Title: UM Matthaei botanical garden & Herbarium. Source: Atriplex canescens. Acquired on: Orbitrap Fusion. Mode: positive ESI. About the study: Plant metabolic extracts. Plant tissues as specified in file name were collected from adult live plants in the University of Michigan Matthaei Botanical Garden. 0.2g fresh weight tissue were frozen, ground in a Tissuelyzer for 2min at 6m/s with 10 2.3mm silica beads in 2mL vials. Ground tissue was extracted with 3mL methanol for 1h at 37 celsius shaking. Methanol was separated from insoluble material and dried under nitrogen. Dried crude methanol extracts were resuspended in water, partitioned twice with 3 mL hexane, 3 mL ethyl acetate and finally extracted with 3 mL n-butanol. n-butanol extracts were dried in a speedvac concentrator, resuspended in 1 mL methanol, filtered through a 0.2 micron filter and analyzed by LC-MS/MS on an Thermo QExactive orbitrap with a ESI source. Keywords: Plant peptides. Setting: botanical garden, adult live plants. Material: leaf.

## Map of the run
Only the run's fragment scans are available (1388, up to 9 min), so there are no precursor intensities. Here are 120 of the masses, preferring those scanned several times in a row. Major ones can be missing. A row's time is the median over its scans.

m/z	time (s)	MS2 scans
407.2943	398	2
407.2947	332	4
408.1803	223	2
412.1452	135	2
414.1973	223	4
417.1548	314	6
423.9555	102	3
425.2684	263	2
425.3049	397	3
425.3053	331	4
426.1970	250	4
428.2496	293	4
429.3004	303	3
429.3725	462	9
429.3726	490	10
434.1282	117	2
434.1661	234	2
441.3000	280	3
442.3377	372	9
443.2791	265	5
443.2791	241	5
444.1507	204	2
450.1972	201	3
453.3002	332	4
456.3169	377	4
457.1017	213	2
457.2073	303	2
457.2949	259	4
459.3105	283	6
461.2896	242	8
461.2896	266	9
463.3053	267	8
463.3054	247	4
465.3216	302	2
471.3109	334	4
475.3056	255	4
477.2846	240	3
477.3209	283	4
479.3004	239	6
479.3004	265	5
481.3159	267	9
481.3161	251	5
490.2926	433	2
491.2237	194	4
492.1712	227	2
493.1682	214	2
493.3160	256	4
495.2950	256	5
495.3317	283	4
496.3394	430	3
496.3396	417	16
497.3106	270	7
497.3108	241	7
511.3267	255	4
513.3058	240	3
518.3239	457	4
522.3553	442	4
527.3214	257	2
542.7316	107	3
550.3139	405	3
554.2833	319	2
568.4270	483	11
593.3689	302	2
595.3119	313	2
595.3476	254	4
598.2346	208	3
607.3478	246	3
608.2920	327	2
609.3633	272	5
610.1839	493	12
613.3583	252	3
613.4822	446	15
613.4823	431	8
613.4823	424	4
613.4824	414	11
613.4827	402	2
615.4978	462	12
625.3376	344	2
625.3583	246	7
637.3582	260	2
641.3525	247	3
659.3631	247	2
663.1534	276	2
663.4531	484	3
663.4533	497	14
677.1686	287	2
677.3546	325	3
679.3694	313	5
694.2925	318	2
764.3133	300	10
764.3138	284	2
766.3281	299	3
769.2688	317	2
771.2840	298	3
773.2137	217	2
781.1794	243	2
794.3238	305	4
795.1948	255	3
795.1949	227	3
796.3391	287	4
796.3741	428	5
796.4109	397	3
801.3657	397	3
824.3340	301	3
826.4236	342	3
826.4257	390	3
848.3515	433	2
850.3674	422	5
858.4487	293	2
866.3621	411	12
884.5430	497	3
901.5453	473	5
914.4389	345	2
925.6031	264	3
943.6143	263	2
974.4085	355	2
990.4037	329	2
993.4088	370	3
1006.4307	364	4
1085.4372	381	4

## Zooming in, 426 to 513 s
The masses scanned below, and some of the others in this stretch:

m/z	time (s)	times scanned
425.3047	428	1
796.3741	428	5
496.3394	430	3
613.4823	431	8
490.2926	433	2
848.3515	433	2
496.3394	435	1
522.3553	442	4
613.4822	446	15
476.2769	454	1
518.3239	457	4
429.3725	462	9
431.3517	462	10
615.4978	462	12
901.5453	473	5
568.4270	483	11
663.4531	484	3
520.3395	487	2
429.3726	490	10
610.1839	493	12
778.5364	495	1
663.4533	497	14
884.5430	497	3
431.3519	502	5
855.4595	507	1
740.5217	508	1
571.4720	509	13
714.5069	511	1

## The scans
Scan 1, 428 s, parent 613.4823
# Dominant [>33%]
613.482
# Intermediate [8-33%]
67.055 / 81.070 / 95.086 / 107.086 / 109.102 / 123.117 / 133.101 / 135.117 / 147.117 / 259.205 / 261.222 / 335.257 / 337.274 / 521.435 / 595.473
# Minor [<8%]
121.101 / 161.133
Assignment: The ion is C39H65O5+. Likely class: Glycerolipids.
Peaks: 613.482 = C39H65O5+ (precursor); 595.473 = C39H63O4+ (loss of H2O); 521.435 = C36H57O2+ (loss of C3H8O3); 337.274 = C21H37O3+; 335.257 = C21H35O3+; 261.222 = C18H29O+; 259.205 = C18H27O+; 161.133 = C12H17+; 147.117 = C11H15+; 135.117 = C10H15+; 133.101 = C10H13+; 123.117 = C9H15+; 121.101 = C9H13+; 109.102 = C8H13+; 107.086 = C8H11+; 95.086 = C7H11+; 81.070 = C6H9+; 67.055 = C5H7+

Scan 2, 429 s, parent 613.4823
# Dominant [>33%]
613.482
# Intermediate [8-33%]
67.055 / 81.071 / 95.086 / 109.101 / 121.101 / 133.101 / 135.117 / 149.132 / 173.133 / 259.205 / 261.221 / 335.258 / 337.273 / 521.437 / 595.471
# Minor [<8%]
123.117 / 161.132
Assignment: The ion is C39H65O5+. Likely class: Glycerolipids.
Peaks: 613.482 = C39H65O5+ (precursor); 595.471 = C39H63O4+ (loss of H2O); 521.437 = C36H57O2+ (loss of C3H8O3); 337.273 = C21H37O3+; 335.258 = C21H35O3+; 261.221 = C18H29O+; 259.205 = C18H27O+; 173.133 = C13H17+; 161.132 = C12H17+; 149.132 = C11H17+; 135.117 = C10H15+; 133.101 = C10H13+; 123.117 = C9H15+; 121.101 = C9H13+; 109.101 = C8H13+; 95.086 = C7H11+; 81.071 = C6H9+; 67.055 = C5H7+

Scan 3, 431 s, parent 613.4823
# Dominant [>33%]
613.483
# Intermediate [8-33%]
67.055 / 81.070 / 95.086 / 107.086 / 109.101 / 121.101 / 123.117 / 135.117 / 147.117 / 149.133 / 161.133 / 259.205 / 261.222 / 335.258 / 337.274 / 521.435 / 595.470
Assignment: The ion is C39H65O5+.
Peaks: 613.483 = C39H65O5+ (precursor); 595.470 = C39H63O4+ (loss of H2O); 521.435 = C36H57O2+ (loss of C3H8O3); 337.274 = C21H37O3+; 335.258 = C21H35O3+; 261.222 = C18H29O+; 259.205 = C18H27O+; 161.133 = C12H17+; 149.133 = C11H17+; 147.117 = C11H15+; 135.117 = C10H15+; 123.117 = C9H15+; 121.101 = C9H13+; 109.101 = C8H13+; 107.086 = C8H11+; 95.086 = C7H11+; 81.070 = C6H9+; 67.055 = C5H7+

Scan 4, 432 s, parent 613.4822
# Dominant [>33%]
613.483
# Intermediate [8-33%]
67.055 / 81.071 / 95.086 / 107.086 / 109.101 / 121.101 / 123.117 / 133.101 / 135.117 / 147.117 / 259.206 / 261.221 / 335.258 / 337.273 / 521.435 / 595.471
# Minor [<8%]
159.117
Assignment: The ion is C39H65O5+. Likely class: Glycerolipids.
Peaks: 613.483 = C39H65O5+ (precursor); 595.471 = C39H63O4+ (loss of H2O); 521.435 = C36H57O2+ (loss of C3H8O3); 337.273 = C21H37O3+; 335.258 = C21H35O3+; 261.221 = C18H29O+; 259.206 = C18H27O+; 159.117 = C12H15+; 147.117 = C11H15+; 135.117 = C10H15+; 133.101 = C10H13+; 123.117 = C9H15+; 121.101 = C9H13+; 109.101 = C8H13+; 107.086 = C8H11+; 95.086 = C7H11+; 81.071 = C6H9+; 67.055 = C5H7+

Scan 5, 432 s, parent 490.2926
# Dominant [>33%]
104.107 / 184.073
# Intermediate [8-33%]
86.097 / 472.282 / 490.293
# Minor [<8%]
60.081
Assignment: LPC 16:3, C24H44NO7P, [M+H]+; lysophosphatidylcholine by its class-specific fragments. The chain is known only by its carbons and double bonds.
Peaks: 490.293 = C24H45NO7P+ (precursor); 472.282 = C24H43NO6P+ (loss of H2O); 184.073 = C5H15NO4P+; 104.107 = C5H14NO+; 86.097 = C5H12N+

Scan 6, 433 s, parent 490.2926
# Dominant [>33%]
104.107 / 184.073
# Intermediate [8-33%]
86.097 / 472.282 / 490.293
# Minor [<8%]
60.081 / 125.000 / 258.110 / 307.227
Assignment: Lipid: LPC 16:3 (C24H44NO7P, [M+H]+).
Peaks: 490.293 = C24H45NO7P+ (precursor); 472.282 = C24H43NO6P+ (loss of H2O); 184.073 = C5H15NO4P+; 104.107 = C5H14NO+; 86.097 = C5H12N+

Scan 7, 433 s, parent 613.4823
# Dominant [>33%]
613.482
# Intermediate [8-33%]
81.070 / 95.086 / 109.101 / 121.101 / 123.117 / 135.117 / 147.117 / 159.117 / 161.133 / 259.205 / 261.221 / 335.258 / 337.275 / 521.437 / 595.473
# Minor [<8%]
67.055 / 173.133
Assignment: The ion is C39H65O5+. Likely class: Glycerolipids.
Peaks: 613.482 = C39H65O5+ (precursor); 595.473 = C39H63O4+ (loss of H2O); 521.437 = C36H57O2+ (loss of C3H8O3); 337.275 = C21H37O3+; 335.258 = C21H35O3+; 261.221 = C18H29O+; 259.205 = C18H27O+; 173.133 = C13H17+; 161.133 = C12H17+; 159.117 = C12H15+; 147.117 = C11H15+; 135.117 = C10H15+; 123.117 = C9H15+; 121.101 = C9H13+; 109.101 = C8H13+; 95.086 = C7H11+; 81.070 = C6H9+; 67.055 = C5H7+

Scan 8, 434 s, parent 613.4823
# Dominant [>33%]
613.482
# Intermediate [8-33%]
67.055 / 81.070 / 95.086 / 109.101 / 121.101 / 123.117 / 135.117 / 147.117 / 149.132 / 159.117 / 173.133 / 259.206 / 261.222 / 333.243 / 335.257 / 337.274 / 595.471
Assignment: The ion is C39H65O5+. Likely class: Glycerolipids.
Peaks: 613.482 = C39H65O5+ (precursor); 595.471 = C39H63O4+ (loss of H2O); 337.274 = C21H37O3+; 335.257 = C21H35O3+; 333.243 = C21H33O3+; 261.222 = C18H29O+; 259.206 = C18H27O+; 173.133 = C13H17+; 159.117 = C12H15+; 149.132 = C11H17+; 147.117 = C11H15+; 135.117 = C10H15+; 123.117 = C9H15+; 121.101 = C9H13+; 109.101 = C8H13+; 95.086 = C7H11+; 81.070 = C6H9+; 67.055 = C5H7+

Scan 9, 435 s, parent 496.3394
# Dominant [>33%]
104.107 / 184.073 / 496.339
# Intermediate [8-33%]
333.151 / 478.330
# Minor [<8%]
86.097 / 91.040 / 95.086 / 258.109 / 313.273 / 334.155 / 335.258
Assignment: Level 3: LPC 16:0 | C24H50NO7P | [M+H]+.
Peaks: 496.339 = C24H51NO7P+ (precursor); 478.330 = C24H49NO6P+ (loss of H2O); 184.073 = C5H15NO4P+; 104.107 = C5H14NO+; 86.097 = C5H12N+

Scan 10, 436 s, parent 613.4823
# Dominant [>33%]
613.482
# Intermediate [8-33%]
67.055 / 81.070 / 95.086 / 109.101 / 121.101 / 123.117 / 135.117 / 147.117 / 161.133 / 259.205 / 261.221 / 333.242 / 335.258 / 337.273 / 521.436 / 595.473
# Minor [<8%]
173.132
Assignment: The ion is C39H65O5+. Likely class: Glycerolipids.
Peaks: 613.482 = C39H65O5+ (precursor); 595.473 = C39H63O4+ (loss of H2O); 521.436 = C36H57O2+ (loss of C3H8O3); 337.273 = C21H37O3+; 335.258 = C21H35O3+; 333.242 = C21H33O3+; 261.221 = C18H29O+; 259.205 = C18H27O+; 173.132 = C13H17+; 161.133 = C12H17+; 147.117 = C11H15+; 135.117 = C10H15+; 123.117 = C9H15+; 121.101 = C9H13+; 109.101 = C8H13+; 95.086 = C7H11+; 81.070 = C6H9+; 67.055 = C5H7+

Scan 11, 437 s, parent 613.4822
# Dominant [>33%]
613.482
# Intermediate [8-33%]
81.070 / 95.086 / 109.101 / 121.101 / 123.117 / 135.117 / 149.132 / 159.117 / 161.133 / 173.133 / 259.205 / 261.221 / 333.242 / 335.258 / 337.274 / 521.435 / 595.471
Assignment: The ion is C39H65O5+. Likely class: Glycerolipids.
Peaks: 613.482 = C39H65O5+ (precursor); 595.471 = C39H63O4+ (loss of H2O); 521.435 = C36H57O2+ (loss of C3H8O3); 337.274 = C21H37O3+; 335.258 = C21H35O3+; 333.242 = C21H33O3+; 261.221 = C18H29O+; 259.205 = C18H27O+; 173.133 = C13H17+; 161.133 = C12H17+; 159.117 = C12H15+; 149.132 = C11H17+; 135.117 = C10H15+; 123.117 = C9H15+; 121.101 = C9H13+; 109.101 = C8H13+; 95.086 = C7H11+; 81.070 = C6H9+

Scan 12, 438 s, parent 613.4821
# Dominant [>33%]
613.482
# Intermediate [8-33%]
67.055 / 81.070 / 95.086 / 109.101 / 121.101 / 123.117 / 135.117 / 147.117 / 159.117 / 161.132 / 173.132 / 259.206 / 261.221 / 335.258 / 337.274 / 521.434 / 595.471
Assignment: The ion is C39H65O5+. Likely class: Glycerolipids.
Peaks: 613.482 = C39H65O5+ (precursor); 595.471 = C39H63O4+ (loss of H2O); 521.434 = C36H57O2+ (loss of C3H8O3); 337.274 = C21H37O3+; 335.258 = C21H35O3+; 261.221 = C18H29O+; 259.206 = C18H27O+; 173.132 = C13H17+; 161.132 = C12H17+; 159.117 = C12H15+; 147.117 = C11H15+; 135.117 = C10H15+; 123.117 = C9H15+; 121.101 = C9H13+; 109.101 = C8H13+; 95.086 = C7H11+; 81.070 = C6H9+; 67.055 = C5H7+

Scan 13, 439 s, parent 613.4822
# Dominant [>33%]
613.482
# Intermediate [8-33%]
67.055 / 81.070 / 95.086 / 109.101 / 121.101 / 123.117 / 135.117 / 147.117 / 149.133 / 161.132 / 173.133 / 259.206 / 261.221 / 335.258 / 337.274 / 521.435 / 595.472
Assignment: The ion is C39H65O5+. Likely class: Glycerolipids.
Peaks: 613.482 = C39H65O5+ (precursor); 595.472 = C39H63O4+ (loss of H2O); 521.435 = C36H57O2+ (loss of C3H8O3); 337.274 = C21H37O3+; 335.258 = C21H35O3+; 261.221 = C18H29O+; 259.206 = C18H27O+; 173.133 = C13H17+; 161.132 = C12H17+; 149.133 = C11H17+; 147.117 = C11H15+; 135.117 = C10H15+; 123.117 = C9H15+; 121.101 = C9H13+; 109.101 = C8H13+; 95.086 = C7H11+; 81.070 = C6H9+; 67.055 = C5H7+

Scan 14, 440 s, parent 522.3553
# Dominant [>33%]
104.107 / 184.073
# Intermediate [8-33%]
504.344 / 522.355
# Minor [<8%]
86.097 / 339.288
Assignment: Lipid: LPC 18:1 (C26H52NO7P, [M+H]+). The chain is known only by its carbons and double bonds.
Peaks: 522.355 = C26H53NO7P+ (precursor); 504.344 = C26H51NO6P+ (loss of H2O); 184.073 = C5H15NO4P+; 104.107 = C5H14NO+; 86.097 = C5H12N+

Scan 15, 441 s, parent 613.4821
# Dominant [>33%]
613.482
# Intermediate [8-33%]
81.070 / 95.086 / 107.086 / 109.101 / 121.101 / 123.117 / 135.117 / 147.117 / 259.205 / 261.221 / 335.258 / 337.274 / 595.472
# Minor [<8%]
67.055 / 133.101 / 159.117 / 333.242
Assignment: The ion is C39H65O5+.
Peaks: 613.482 = C39H65O5+ (precursor); 595.472 = C39H63O4+ (loss of H2O); 337.274 = C21H37O3+; 335.258 = C21H35O3+; 333.242 = C21H33O3+; 261.221 = C18H29O+; 259.205 = C18H27O+; 159.117 = C12H15+; 147.117 = C11H15+; 135.117 = C10H15+; 133.101 = C10H13+; 123.117 = C9H15+; 121.101 = C9H13+; 109.101 = C8H13+; 107.086 = C8H11+; 95.086 = C7H11+; 81.070 = C6H9+; 67.055 = C5H7+

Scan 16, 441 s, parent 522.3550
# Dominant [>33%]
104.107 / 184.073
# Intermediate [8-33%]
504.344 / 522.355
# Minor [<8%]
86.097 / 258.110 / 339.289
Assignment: Fragments are those of a lysophosphatidylcholine. Mass fits LPC 18:1, C26H52NO7P, as [M+H]+. The chain is known only by its carbons and double bonds.
Peaks: 522.355 = C26H53NO7P+ (precursor); 504.344 = C26H51NO6P+ (loss of H2O); 184.073 = C5H15NO4P+; 104.107 = C5H14NO+; 86.097 = C5H12N+

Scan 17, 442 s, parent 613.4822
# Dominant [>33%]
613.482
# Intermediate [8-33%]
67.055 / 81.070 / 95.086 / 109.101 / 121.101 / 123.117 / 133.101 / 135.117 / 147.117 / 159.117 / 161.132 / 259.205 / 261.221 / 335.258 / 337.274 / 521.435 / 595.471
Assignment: The ion is C39H65O5+. Likely class: Glycerolipids.
Peaks: 613.482 = C39H65O5+ (precursor); 595.471 = C39H63O4+ (loss of H2O); 521.435 = C36H57O2+ (loss of C3H8O3); 337.274 = C21H37O3+; 335.258 = C21H35O3+; 261.221 = C18H29O+; 259.205 = C18H27O+; 161.132 = C12H17+; 159.117 = C12H15+; 147.117 = C11H15+; 135.117 = C10H15+; 133.101 = C10H13+; 123.117 = C9H15+; 121.101 = C9H13+; 109.101 = C8H13+; 95.086 = C7H11+; 81.070 = C6H9+; 67.055 = C5H7+

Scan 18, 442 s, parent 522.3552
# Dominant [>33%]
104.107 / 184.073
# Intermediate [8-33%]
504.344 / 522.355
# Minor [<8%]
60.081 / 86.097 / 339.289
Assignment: Level 3: LPC 18:1 | C26H52NO7P | [M+H]+.
Peaks: 522.355 = C26H53NO7P+ (precursor); 504.344 = C26H51NO6P+ (loss of H2O); 184.073 = C5H15NO4P+; 104.107 = C5H14NO+; 86.097 = C5H12N+

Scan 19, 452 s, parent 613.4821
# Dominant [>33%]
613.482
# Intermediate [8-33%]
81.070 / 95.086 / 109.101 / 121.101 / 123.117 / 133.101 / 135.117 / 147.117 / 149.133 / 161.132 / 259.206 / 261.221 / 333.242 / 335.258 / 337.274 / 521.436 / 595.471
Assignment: The ion is C39H65O5+. Likely class: Glycerolipids.
Peaks: 613.482 = C39H65O5+ (precursor); 595.471 = C39H63O4+ (loss of H2O); 521.436 = C36H57O2+ (loss of C3H8O3); 337.274 = C21H37O3+; 335.258 = C21H35O3+; 333.242 = C21H33O3+; 261.221 = C18H29O+; 259.206 = C18H27O+; 161.132 = C12H17+; 149.133 = C11H17+; 147.117 = C11H15+; 135.117 = C10H15+; 133.101 = C10H13+; 123.117 = C9H15+; 121.101 = C9H13+; 109.101 = C8H13+; 95.086 = C7H11+; 81.070 = C6H9+

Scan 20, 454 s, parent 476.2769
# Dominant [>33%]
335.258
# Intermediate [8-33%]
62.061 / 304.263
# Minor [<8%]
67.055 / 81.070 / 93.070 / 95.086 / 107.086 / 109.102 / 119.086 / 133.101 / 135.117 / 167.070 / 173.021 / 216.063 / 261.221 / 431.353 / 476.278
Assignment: Fragments are those of a lysophosphatidylethanolamine. Mass fits LPE 18:3, C23H42NO7P, as [M+H]+. The chain is known only by its carbons and double bonds.
Peaks: 476.278 = C23H43NO7P+ (precursor); 335.258 = C21H35O3+; 304.263 = C20H34NO+; 261.221 = C18H29O+; 216.063 = C5H15NO6P+; 135.117 = C10H15+; 95.086 = C7H11+; 93.070 = C7H9+; 81.070 = C6H9+; 67.055 = C5H7+; 62.061 = C2H8NO+

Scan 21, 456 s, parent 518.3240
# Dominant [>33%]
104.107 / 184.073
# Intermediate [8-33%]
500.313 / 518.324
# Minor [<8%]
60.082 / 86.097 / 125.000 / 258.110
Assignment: LPC 18:3, C26H48NO7P, [M+H]+; lysophosphatidylcholine by its class-specific fragments.
Peaks: 518.324 = C26H49NO7P+ (precursor); 500.313 = C26H47NO6P+ (loss of H2O); 184.073 = C5H15NO4P+; 104.107 = C5H14NO+; 86.097 = C5H12N+

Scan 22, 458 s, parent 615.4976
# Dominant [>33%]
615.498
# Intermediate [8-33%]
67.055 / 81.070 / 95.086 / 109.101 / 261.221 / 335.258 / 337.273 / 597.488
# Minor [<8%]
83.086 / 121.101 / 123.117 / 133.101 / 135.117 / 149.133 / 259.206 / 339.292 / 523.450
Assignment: The ion is C39H67O5+. Likely class: Glycerolipids.
Peaks: 615.498 = C39H67O5+ (precursor); 597.488 = C39H65O4+ (loss of H2O); 523.450 = C36H59O2+ (loss of C3H8O3); 337.273 = C21H37O3+; 335.258 = C21H35O3+; 261.221 = C18H29O+; 259.206 = C18H27O+; 149.133 = C11H17+; 135.117 = C10H15+; 133.101 = C10H13+; 123.117 = C9H15+; 121.101 = C9H13+; 109.101 = C8H13+; 95.086 = C7H11+; 83.086 = C6H11+; 81.070 = C6H9+; 67.055 = C5H7+

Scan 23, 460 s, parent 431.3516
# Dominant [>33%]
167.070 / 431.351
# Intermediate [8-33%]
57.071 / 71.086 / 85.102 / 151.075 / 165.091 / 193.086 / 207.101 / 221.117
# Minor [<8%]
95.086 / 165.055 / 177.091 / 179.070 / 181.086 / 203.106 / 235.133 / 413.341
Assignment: The ion is C28H47O3+. Likely class: Prenol lipids.
Peaks: 431.351 = C28H47O3+ (precursor); 413.341 = C28H45O2+ (loss of H2O); 235.133 = C14H19O3+; 221.117 = C13H17O3+; 207.101 = C12H15O3+; 203.106 = C13H15O2+; 193.086 = C11H13O3+; 181.086 = C10H13O3+; 179.070 = C10H11O3+; 177.091 = C11H13O2+; 167.070 = C9H11O3+; 165.091 = C10H13O2+; 165.055 = C9H9O3+; 151.075 = C9H11O2+; 95.086 = C7H11+; 85.102 = C6H13+; 71.086 = C5H11+; 57.071 = C4H9+

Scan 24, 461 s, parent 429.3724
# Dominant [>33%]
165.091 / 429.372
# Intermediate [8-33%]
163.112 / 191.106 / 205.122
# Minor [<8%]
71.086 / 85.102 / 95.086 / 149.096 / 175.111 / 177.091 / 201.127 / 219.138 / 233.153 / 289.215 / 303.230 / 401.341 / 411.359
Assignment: The ion is C29H49O2+.
Peaks: 429.372 = C29H49O2+ (precursor); 401.341 = C27H45O2+ (loss of C2H4); 233.153 = C15H21O2+; 219.138 = C14H19O2+; 205.122 = C13H17O2+; 191.106 = C12H15O2+; 177.091 = C11H13O2+; 175.111 = C12H15O+; 165.091 = C10H13O2+; 163.112 = C11H15O+; 149.096 = C10H13O+; 85.102 = C6H13+; 71.086 = C5H11+

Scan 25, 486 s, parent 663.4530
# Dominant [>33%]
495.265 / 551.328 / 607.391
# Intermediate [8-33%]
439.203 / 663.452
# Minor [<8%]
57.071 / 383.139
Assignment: C42H63O4P, seen as [M+H]+. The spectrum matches Tris(2,4-di-tert-butylphenyl)phosphate, CC(C)(C)c1ccc(OP(=O)(Oc2ccc(C(C)(C)C)cc2C(C)(C)C)Oc2ccc(C(C)(C)C)cc2C(C)(C)C)c(C(C)(C)C)c1 (MSI level 2). Compound class: Organic phosphoric acids and derivatives.
Peaks: 663.452 = C42H64O4P+ (precursor); 607.391 = C38H56O4P+ (loss of C4H8); 551.328 = C34H48O4P+; 495.265 = C30H40O4P+; 439.203 = C26H32O4P+; 383.139 = C22H24O4P+

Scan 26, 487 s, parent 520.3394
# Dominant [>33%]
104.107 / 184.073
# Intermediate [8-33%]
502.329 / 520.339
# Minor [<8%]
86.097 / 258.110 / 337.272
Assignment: LPC 18:2, C26H50NO7P, [M+H]+; lysophosphatidylcholine by its class-specific fragments. The chain is known only by its carbons and double bonds.
Peaks: 520.339 = C26H51NO7P+ (precursor); 502.329 = C26H49NO6P+ (loss of H2O); 184.073 = C5H15NO4P+; 104.107 = C5H14NO+; 86.097 = C5H12N+

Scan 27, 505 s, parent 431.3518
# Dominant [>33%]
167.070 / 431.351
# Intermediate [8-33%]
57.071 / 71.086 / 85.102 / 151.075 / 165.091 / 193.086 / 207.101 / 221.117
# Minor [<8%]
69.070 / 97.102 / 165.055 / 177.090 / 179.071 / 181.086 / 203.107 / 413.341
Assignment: The ion is C28H47O3+. Likely class: Prenol lipids.
Peaks: 431.351 = C28H47O3+ (precursor); 413.341 = C28H45O2+ (loss of H2O); 221.117 = C13H17O3+; 207.101 = C12H15O3+; 203.107 = C13H15O2+; 193.086 = C11H13O3+; 181.086 = C10H13O3+; 179.071 = C10H11O3+; 177.090 = C11H13O2+; 167.070 = C9H11O3+; 165.091 = C10H13O2+; 165.055 = C9H9O3+; 151.075 = C9H11O2+; 97.102 = C7H13+; 85.102 = C6H13+; 71.086 = C5H11+; 69.070 = C5H9+; 57.071 = C4H9+

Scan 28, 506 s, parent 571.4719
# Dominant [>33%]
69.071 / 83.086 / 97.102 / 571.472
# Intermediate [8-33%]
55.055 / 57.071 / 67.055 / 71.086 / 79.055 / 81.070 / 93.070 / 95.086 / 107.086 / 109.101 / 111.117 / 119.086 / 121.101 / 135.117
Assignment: The ion is C37H63O4+. Likely class: Glycerolipids.
Peaks: 571.472 = C37H63O4+ (precursor); 135.117 = C10H15+; 121.101 = C9H13+; 119.086 = C9H11+; 111.117 = C8H15+; 109.101 = C8H13+; 107.086 = C8H11+; 97.102 = C7H13+; 95.086 = C7H11+; 93.070 = C7H9+; 83.086 = C6H11+; 81.070 = C6H9+; 79.055 = C6H7+; 71.086 = C5H11+; 69.071 = C5H9+; 67.055 = C5H7+; 57.071 = C4H9+; 55.055 = C4H7+

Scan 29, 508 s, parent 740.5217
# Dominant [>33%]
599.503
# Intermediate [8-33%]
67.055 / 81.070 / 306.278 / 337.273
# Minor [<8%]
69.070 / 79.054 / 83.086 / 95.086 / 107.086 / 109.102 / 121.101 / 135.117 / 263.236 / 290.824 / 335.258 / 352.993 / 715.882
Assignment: PE 36:4, C41H74NO8P, [M+H]+; phosphatidylethanolamine by its class-specific fragments.
Peaks: 599.503 = C39H67O4+; 337.273 = C21H37O3+; 335.258 = C21H35O3+; 306.278 = C20H36NO+; 263.236 = C18H31O+; 135.117 = C10H15+; 121.101 = C9H13+; 109.102 = C8H13+; 107.086 = C8H11+; 95.086 = C7H11+; 83.086 = C6H11+; 81.070 = C6H9+; 79.054 = C6H7+; 69.070 = C5H9+; 67.055 = C5H7+

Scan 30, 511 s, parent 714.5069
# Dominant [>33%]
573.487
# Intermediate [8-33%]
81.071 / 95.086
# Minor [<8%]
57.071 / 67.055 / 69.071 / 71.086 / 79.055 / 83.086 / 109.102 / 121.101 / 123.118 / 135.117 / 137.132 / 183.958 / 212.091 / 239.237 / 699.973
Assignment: PE 34:3, C39H72NO8P, [M+H]+; phosphatidylethanolamine by its class-specific fragments.
Peaks: 573.487 = C37H65O4+; 239.237 = C16H31O+; 123.118 = C9H15+; 121.101 = C9H13+; 109.102 = C8H13+; 95.086 = C7H11+; 83.086 = C6H11+; 81.071 = C6H9+; 79.055 = C6H7+; 69.071 = C5H9+; 57.071 = C4H9+

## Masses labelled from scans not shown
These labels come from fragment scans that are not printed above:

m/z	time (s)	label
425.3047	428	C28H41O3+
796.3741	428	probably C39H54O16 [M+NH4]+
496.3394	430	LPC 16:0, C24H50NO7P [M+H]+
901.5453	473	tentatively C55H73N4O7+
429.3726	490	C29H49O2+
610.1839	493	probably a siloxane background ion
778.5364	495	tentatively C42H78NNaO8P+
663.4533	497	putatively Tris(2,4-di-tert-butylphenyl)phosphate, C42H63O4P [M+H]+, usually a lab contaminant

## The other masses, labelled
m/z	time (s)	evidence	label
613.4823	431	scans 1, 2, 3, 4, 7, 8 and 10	C39H65O5+
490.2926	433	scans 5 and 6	LPC 16:3, C24H44NO7P [M+H]+
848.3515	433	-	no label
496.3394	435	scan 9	LPC 16:0, C24H50NO7P [M+H]+
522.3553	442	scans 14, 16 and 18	LPC 18:1, C26H52NO7P [M+H]+
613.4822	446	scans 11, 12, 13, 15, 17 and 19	C39H65O5+
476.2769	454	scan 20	LPE 18:3, C23H42NO7P [M+H]+
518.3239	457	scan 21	LPC 18:3, C26H48NO7P [M+H]+
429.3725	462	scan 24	C29H49O2+
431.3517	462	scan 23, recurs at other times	C28H47O3+ (perhaps background, or a peak's tail)
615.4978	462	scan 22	C39H67O5+
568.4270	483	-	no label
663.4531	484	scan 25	putatively Tris(2,4-di-tert-butylphenyl)phosphate, C42H63O4P [M+H]+, usually a lab contaminant
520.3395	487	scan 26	LPC 18:2, C26H50NO7P [M+H]+
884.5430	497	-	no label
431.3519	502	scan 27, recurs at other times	C28H47O3+ (perhaps background, or a peak's tail)
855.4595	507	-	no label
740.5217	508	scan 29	PE 36:4, C41H74NO8P [M+H]+
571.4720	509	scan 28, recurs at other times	C37H63O4+ (perhaps background, or a peak's tail)
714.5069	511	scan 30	PE 34:3, C39H72NO8P [M+H]+